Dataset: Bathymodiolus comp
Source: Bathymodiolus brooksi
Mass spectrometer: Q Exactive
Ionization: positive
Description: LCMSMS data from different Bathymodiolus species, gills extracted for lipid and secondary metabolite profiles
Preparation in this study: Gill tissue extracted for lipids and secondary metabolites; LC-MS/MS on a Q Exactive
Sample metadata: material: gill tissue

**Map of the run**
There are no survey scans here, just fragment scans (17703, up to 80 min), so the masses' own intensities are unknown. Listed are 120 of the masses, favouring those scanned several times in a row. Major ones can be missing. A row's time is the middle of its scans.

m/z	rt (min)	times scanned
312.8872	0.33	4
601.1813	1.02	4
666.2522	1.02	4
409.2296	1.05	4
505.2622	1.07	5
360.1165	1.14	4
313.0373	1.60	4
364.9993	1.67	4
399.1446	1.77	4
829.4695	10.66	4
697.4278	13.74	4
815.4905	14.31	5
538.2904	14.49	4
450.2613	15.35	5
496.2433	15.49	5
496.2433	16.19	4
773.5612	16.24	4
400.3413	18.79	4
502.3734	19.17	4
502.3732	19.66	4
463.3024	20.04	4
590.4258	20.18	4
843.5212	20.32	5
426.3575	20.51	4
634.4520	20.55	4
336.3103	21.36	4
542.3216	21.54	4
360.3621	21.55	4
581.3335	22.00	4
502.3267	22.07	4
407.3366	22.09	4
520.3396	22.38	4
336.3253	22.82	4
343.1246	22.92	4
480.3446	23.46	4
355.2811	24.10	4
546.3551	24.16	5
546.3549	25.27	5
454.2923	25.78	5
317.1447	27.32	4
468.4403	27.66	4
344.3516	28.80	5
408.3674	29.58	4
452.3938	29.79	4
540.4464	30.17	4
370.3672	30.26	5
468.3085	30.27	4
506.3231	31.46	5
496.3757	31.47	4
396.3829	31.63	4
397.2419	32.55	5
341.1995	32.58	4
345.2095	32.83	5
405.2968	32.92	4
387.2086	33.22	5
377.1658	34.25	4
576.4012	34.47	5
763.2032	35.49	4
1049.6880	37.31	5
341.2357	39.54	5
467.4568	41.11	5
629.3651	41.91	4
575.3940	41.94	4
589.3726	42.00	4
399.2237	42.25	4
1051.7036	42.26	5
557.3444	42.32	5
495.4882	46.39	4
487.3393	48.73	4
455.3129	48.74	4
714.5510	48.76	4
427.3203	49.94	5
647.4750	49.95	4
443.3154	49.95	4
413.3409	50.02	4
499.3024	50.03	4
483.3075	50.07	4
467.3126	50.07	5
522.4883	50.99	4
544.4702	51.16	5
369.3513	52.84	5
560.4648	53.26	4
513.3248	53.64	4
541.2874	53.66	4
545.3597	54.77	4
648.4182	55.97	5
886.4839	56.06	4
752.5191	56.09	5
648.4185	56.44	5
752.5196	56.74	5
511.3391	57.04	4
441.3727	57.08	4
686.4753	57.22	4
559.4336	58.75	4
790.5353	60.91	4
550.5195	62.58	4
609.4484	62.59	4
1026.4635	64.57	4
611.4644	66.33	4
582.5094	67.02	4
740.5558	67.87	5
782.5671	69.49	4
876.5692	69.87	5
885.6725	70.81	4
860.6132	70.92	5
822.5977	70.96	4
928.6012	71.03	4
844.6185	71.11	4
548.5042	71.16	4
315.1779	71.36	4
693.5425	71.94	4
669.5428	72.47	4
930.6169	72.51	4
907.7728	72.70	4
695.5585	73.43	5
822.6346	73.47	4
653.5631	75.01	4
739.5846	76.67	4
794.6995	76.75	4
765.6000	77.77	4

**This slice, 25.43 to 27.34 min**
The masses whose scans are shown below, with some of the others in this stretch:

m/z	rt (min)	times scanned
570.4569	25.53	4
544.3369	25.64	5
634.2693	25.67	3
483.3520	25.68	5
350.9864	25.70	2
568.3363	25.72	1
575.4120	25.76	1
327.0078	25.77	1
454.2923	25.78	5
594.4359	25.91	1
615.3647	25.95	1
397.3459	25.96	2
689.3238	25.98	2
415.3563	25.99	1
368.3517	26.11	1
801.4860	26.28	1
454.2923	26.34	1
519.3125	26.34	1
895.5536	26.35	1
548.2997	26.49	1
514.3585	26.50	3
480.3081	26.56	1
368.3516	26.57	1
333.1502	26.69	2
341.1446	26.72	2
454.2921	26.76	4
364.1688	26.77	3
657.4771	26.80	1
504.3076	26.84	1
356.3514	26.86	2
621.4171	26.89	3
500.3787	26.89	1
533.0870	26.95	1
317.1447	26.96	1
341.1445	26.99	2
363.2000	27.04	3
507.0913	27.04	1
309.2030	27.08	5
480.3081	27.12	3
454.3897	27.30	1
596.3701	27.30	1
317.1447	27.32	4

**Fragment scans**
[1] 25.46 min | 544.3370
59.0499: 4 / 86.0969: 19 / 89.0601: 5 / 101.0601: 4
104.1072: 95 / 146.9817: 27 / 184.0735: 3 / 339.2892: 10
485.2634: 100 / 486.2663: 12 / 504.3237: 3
[M+Na]+ of LPC 18:1, C26H52NO7P; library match, given at the level the spectrum supports. Class: lysophosphatidylcholine.
Peak assignments:
- 86.0969 C5H12N+
- 104.1072 C5H14NO+
- 146.9817 C2H5NaO4P+
- 339.2892 C21H39O3+
- 485.2634 C23H43NaO7P+ (C3H9N lost)

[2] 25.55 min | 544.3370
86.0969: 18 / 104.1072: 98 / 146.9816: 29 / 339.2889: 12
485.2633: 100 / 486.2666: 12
LPC 18:1, C26H52NO7P, [M+Na]+ (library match).
Peak assignments:
- 86.0969 C5H12N+
- 104.1072 C5H14NO+
- 146.9816 C2H5NaO4P+
- 339.2889 C19H40NaO3+

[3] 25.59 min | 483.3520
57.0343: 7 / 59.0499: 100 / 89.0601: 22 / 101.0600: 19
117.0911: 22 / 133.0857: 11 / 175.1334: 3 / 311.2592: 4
Formula C24H50O9, ion [M+H]+. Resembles PPG (8) (CC(O)COC(C)COC(C)COC(C)COC(C)COC(C)COC(C)COC(C)CO) but not peak for peak; possibly an isomer.
Peak assignments:
- 57.0343 C3H5O+
- 59.0499 C3H7O+
- 117.0911 C6H13O2+
- 175.1334 C9H19O3+

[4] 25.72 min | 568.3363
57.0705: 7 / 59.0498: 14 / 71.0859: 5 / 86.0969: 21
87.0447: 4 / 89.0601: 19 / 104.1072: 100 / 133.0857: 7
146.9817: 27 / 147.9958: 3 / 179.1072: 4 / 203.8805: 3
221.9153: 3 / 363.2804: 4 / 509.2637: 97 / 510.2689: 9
Ion C28H52NNaO7P+, likely [M+Na]+ of C28H52NO7P; structure open. Estimated probability 0.92. Class: Glycerophospholipids.
Peak assignments:
- 57.0705 C4H9+
- 59.0498 C3H7O+
- 71.0859 C5H11+
- 86.0969 C5H12N+
- 104.1072 C5H14NO+
- 146.9817 C2H5NaO4P+
- 509.2637 C25H43NaO7P+ (C3H9N lost)

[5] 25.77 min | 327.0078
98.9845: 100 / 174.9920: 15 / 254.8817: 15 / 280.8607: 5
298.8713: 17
Ion formula probably C9H19Cl3O4P+.

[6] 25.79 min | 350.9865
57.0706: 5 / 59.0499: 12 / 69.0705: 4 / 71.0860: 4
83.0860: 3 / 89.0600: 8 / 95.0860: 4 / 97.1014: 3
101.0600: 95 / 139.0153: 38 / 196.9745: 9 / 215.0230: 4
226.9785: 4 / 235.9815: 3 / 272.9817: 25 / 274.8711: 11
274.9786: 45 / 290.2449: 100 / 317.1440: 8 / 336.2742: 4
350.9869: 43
Low-mass fragments fit 101.0600 C5H9O2+, 89.0600 C4H9O2+, 59.0499 C3H7O+, 57.0706 C4H9+. Formula: undetermined. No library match.

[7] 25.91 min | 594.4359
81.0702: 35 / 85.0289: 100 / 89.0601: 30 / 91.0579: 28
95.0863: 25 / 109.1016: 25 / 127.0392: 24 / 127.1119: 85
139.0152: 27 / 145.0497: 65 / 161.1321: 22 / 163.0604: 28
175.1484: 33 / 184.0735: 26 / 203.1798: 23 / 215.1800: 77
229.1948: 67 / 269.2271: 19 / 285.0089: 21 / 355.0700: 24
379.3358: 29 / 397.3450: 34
Ion formula probably C34H60NO7+. A better scan would help confirm this. Estimated probability 0.77.
Peak assignments:
- 81.0702 C6H9+
- 85.0289 C4H5O2+
- 95.0863 C7H11+
- 109.1016 C8H13+
- 127.0392 C6H7O3+
- 127.1119 C8H15O+
- 145.0497 C6H9O4+
- 161.1321 C12H17+
- 163.0604 C6H11O5+
- 175.1484 C13H19+
- 203.1798 C15H23+
- 215.1800 C16H23+
- 229.1948 C17H25+
- 269.2271 C20H29+

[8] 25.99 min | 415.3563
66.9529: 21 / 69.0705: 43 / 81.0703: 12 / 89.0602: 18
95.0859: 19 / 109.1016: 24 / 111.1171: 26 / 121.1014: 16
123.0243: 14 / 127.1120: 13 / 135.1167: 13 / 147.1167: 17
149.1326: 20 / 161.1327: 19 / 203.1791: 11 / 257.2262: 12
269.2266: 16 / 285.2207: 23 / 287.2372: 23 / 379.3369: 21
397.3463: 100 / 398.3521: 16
Ion C28H47O2+, likely [M+H]+ of C28H46O2; structure open. Estimated probability 0.91. Class: Steroids and steroid derivatives.
Peak assignments:
- 69.0705 C5H9+
- 81.0703 C6H9+
- 95.0859 C7H11+
- 109.1016 C8H13+
- 111.1171 C8H15+
- 121.1014 C9H13+
- 127.1120 C8H15O+
- 135.1167 C10H15+
- 147.1167 C11H15+
- 149.1326 C11H17+
- 161.1327 C12H17+
- 203.1791 C15H23+
- 257.2262 C19H29+
- 269.2266 C20H29+
- 287.2372 C20H31O+
- 379.3369 C28H43+ (2 H2O lost)
- 397.3463 C28H45O+ (H2O lost)
Candidates for C28H46O2 [M+H]+, with the chance of each:
- C=CC(C)(O)CCC(C)C1CCC2C3CC=C4CC(C)(O)CCC4(C)C3CCC12C (0.07)
- CC(C)C(=O)CCC(C)C1CCC2C3CC=C4C(C)C(O)CCC4C3(C)CCC12C (0.04)
- not listed (0.89)

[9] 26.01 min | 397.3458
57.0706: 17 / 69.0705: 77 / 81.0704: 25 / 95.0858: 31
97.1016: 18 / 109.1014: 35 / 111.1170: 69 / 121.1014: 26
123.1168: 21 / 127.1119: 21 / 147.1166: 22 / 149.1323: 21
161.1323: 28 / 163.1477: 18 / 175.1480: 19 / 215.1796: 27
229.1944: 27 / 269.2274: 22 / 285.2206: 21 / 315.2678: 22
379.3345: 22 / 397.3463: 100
Ion formula C28H45O+; adduct and structure open. Estimated probability 1.00. Class: Steroids and steroid derivatives.
Peak assignments:
- 57.0706 C4H9+
- 69.0705 C5H9+
- 81.0704 C6H9+
- 95.0858 C7H11+
- 97.1016 C7H13+
- 109.1014 C8H13+
- 111.1170 C8H15+
- 121.1014 C9H13+
- 123.1168 C9H15+
- 127.1119 C8H15O+
- 147.1166 C11H15+
- 149.1323 C11H17+
- 161.1323 C12H17+
- 163.1477 C12H19+
- 175.1480 C13H19+
- 215.1796 C16H23+
- 269.2274 C20H29+
- 397.3463 C28H45O+ (precursor)

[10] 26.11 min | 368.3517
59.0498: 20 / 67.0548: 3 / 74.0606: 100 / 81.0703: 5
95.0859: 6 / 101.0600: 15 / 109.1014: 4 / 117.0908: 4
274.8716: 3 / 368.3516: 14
Ion C23H46NO2+, likely [M+H]+ of C23H45NO2; structure open. Estimated probability 0.81.
Peak assignments:
- 59.0498 C3H7O+
- 74.0606 C3H8NO+
- 81.0703 C6H9+
- 95.0859 C7H11+
- 101.0600 C5H9O2+
- 368.3516 C23H46NO2+ (precursor)

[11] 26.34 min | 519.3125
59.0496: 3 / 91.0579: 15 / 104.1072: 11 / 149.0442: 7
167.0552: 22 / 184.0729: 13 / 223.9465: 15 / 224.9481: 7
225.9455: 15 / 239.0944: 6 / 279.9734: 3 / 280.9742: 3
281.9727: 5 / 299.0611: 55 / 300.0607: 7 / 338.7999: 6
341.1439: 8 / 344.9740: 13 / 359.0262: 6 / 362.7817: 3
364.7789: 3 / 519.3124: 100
Reads as siloxane background ion. Estimated probability 0.95.

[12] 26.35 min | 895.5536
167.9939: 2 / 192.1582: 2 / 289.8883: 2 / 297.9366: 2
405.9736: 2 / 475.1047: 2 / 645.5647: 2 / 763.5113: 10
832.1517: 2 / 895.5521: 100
Ion formula probably C50H80NaO12+.

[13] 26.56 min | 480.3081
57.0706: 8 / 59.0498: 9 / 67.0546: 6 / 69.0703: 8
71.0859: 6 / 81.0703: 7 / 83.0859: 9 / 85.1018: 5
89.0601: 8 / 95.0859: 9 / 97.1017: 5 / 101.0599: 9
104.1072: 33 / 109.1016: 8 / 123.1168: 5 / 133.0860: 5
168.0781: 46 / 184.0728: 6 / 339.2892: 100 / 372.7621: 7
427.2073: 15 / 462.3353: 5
Ion formula C23H47NO7P+; adduct and structure open. Estimated probability 1.00. Class: Glycerophospholipids.
Peak assignments:
- 57.0706 C4H9+
- 59.0498 C3H7O+
- 67.0546 C5H7+
- 69.0703 C5H9+
- 71.0859 C5H11+
- 81.0703 C6H9+
- 83.0859 C6H11+
- 85.1018 C6H13+
- 89.0601 C4H9O2+
- 95.0859 C7H11+
- 97.1017 C7H13+
- 101.0599 C5H9O2+
- 104.1072 C5H14NO+
- 109.1016 C8H13+
- 123.1168 C9H15+
- 133.0860 C6H13O3+
- 168.0781 C5H15NO3P+
- 184.0728 C5H15NO4P+
- 339.2892 C21H39O3+

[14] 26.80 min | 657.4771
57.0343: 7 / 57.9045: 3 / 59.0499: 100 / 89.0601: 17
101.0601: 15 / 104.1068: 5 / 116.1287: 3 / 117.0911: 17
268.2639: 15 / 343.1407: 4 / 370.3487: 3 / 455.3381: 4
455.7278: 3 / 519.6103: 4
[M+H]+ of C33H68O12, probably PPG (11), CC(O)COC(C)COC(C)COC(C)COC(C)COC(C)COC(C)COC(C)COC(C)COC(C)COC(C)CO. Estimated probability 0.89. Class: Organooxygen compounds.
Peak assignments:
- 57.0343 C3H5O+
- 59.0499 C3H7O+
- 89.0601 C4H9O2+ (*COC(C)CO)
- 101.0601 C5H9O2+
- 117.0911 C6H13O2+
Candidates for C33H68O12 [M+H]+, with the chance of each:
- PPG (11), CC(O)COC(C)COC(C)COC(C)COC(C)COC(C)COC(C)COC(C)COC(C)COC(C)COC(C)CO (0.89)
- not listed (0.11)

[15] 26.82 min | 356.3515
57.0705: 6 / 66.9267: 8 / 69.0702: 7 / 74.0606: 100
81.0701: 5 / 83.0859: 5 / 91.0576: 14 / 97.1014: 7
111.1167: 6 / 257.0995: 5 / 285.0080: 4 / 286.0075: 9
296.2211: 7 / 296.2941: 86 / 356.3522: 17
Ion C22H46NO2+, likely [M+H]+ of C22H45NO2; structure open. Estimated probability 0.75.
Peak assignments:
- 57.0705 C4H9+
- 69.0702 C5H9+
- 74.0606 C3H8NO+
- 81.0701 C6H9+
- 83.0859 C6H11+
- 97.1014 C7H13+
- 111.1167 C8H15+
- 356.3522 C22H46NO2+ (precursor)

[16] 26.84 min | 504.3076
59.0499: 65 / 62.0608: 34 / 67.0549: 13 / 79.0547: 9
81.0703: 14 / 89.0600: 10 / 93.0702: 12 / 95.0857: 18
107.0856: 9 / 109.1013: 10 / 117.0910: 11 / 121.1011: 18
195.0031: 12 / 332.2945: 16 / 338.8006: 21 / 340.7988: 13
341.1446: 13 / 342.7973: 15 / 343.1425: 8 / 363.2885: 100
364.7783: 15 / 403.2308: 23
Lipid: LPE 20:3 (C25H46NO7P, [M+H]+). The chain is known only by its carbons and double bonds.
Peak assignments:
- 59.0499 C3H7O+
- 62.0608 C2H8NO+
- 67.0549 C5H7+
- 79.0547 C6H7+
- 81.0703 C6H9+
- 93.0702 C7H9+
- 95.0857 C7H11+
- 107.0856 C8H11+
- 109.1013 C8H13+
- 117.0910 C6H13O2+
- 121.1011 C9H13+
- 332.2945 C22H38NO+

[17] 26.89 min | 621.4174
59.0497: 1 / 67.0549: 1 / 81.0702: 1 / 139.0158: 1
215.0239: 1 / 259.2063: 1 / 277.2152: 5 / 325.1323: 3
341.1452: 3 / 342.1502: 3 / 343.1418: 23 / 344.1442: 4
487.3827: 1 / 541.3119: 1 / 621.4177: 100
Ion formula C30H62NaO11+; adduct and structure open. Another ion of the same compound would help confirm this.

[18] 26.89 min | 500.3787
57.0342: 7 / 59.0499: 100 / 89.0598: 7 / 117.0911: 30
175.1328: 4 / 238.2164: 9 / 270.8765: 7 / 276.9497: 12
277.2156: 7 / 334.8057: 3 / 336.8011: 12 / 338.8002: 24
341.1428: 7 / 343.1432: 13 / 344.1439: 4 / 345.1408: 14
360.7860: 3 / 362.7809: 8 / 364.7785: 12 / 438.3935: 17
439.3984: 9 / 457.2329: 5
[M+NH4]+ of C24H50O9, probably PPG (8), CC(O)COC(C)COC(C)COC(C)COC(C)COC(C)COC(C)COC(C)CO. Estimated probability 0.84. Class: Organooxygen compounds.
Peak assignments:
- 57.0342 C3H5O+
- 59.0499 C3H7O+
- 89.0598 C4H9O2+ (*COC(C)CO)
- 117.0911 C6H13O2+
- 238.2164 C15H28NO+
Candidates for C24H50O9 [M+NH4]+, with the chance of each:
- PPG (8), CC(O)COC(C)COC(C)COC(C)COC(C)COC(C)COC(C)COC(C)CO (0.84)
- not listed (0.16)

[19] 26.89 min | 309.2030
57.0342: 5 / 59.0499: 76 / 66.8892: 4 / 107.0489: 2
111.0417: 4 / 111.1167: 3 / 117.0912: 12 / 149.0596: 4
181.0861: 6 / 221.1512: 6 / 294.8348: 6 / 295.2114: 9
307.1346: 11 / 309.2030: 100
[M+Na]+ of C16H30O4; best candidate, uncertain: 2,2,4-Trimethyl-1,3-pentadienol diisobutyrate, CC(C)C(=O)OCC(C)(C)C(OC(=O)C(C)C)C(C)C. Estimated probability 0.52.
Peak assignments:
- 57.0342 C3H5O+
- 59.0499 C3H7O+
- 111.0417 C4H8NaO2+
- 117.0912 C6H13O2+
- 221.1512 C12H22NaO2+ (C4H8O2 lost)
- 309.2030 C16H30NaO4+ (precursor)
Candidates for C16H30O4 [M+Na]+, with the chance of each:
- 2,2,4-Trimethyl-1,3-pentadienol diisobutyrate, CC(C)C(=O)OCC(C)(C)C(OC(=O)C(C)C)C(C)C (0.52)
- not listed (0.48)

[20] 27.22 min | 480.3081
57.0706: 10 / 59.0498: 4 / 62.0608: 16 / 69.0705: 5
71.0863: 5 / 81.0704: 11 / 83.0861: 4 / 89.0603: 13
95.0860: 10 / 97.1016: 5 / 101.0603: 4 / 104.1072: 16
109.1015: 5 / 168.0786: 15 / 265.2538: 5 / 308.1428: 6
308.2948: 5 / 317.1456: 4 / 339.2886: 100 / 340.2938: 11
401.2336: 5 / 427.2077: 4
Lipid: LPE 18:1 (C23H46NO7P, [M+H]+).
Peak assignments:
- 57.0706 C4H9+
- 62.0608 C2H8NO+
- 69.0705 C5H9+
- 71.0863 C5H11+
- 81.0704 C6H9+
- 83.0861 C6H11+
- 89.0603 C4H9O2+
- 95.0860 C7H11+
- 97.1016 C7H13+
- 109.1015 C8H13+
- 168.0786 C5H15NO3P+
- 265.2538 C18H33O+
- 308.2948 C20H38NO+

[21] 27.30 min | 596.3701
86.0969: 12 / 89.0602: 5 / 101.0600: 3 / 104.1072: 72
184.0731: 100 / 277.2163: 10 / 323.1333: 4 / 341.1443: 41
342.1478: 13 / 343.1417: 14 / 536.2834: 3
[M+H]+ of LPC 24:6, C32H54NO7P (rule-based lipid annotation).
Peak assignments:
- 86.0969 C5H12N+
- 104.1072 C5H14NO+
- 184.0731 C5H15NO4P+
- 277.2163 C18H29O2+

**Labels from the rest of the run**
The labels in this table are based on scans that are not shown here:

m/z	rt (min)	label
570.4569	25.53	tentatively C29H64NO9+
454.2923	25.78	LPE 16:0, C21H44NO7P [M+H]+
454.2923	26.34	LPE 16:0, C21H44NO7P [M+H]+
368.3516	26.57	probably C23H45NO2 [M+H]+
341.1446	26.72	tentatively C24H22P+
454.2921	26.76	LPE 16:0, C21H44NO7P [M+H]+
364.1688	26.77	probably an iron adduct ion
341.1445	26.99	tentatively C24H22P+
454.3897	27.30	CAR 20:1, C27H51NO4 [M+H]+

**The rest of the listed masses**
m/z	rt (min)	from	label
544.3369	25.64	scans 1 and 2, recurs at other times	putatively LPC 18:1, C26H52NO7P [M+Na]+ (perhaps background, or a peak's tail)
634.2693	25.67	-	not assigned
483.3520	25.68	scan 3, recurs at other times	tentatively PPG (8) or an isomer, C24H50O9 [M+H]+, usually a lab contaminant (perhaps background, or a peak's tail)
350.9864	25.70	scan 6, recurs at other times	not assigned (perhaps background, or a peak's tail)
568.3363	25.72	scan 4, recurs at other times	probably C28H52NO7P [M+Na]+ (perhaps background, or a peak's tail)
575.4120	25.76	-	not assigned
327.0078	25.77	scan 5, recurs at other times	tentatively C9H19Cl3O4P+ (perhaps background, or a peak's tail)
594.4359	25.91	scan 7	tentatively C34H60NO7+
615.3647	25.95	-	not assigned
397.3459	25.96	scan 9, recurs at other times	C28H45O+ (perhaps background, or a peak's tail)
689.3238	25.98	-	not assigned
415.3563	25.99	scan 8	probably C28H46O2 [M+H]+
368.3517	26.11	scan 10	probably C23H45NO2 [M+H]+
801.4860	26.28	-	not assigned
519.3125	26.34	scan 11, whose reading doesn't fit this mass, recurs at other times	not assigned (perhaps background, or a peak's tail)
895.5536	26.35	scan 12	tentatively C50H80NaO12+
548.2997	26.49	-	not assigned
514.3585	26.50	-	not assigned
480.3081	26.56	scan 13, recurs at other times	C23H47NO7P+ (perhaps background, or a peak's tail)
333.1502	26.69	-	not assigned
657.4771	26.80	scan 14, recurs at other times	likely PPG (11), C33H68O12 [M+H]+, usually a lab contaminant (perhaps background, or a peak's tail)
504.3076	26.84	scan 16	LPE 20:3, C25H46NO7P [M+H]+
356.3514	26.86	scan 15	probably C22H45NO2 [M+H]+
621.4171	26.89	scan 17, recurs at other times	probably C30H62NaO11+ (perhaps background, or a peak's tail)
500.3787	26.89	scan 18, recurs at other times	likely PPG (8), C24H50O9 [M+NH4]+, usually a lab contaminant (perhaps background, or a peak's tail)
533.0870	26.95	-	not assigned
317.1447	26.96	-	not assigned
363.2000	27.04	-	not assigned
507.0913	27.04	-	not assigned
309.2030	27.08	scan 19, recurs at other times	tentatively 2,2,4-Trimethyl-1,3-pentadienol diisobutyrate, C16H30O4 [M+Na]+, usually a lab contaminant (perhaps background, or a peak's tail)
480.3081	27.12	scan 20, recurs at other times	LPE 18:1, C23H46NO7P [M+H]+ (perhaps background, or a peak's tail)
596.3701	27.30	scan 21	LPC 24:6, C32H54NO7P [M+H]+
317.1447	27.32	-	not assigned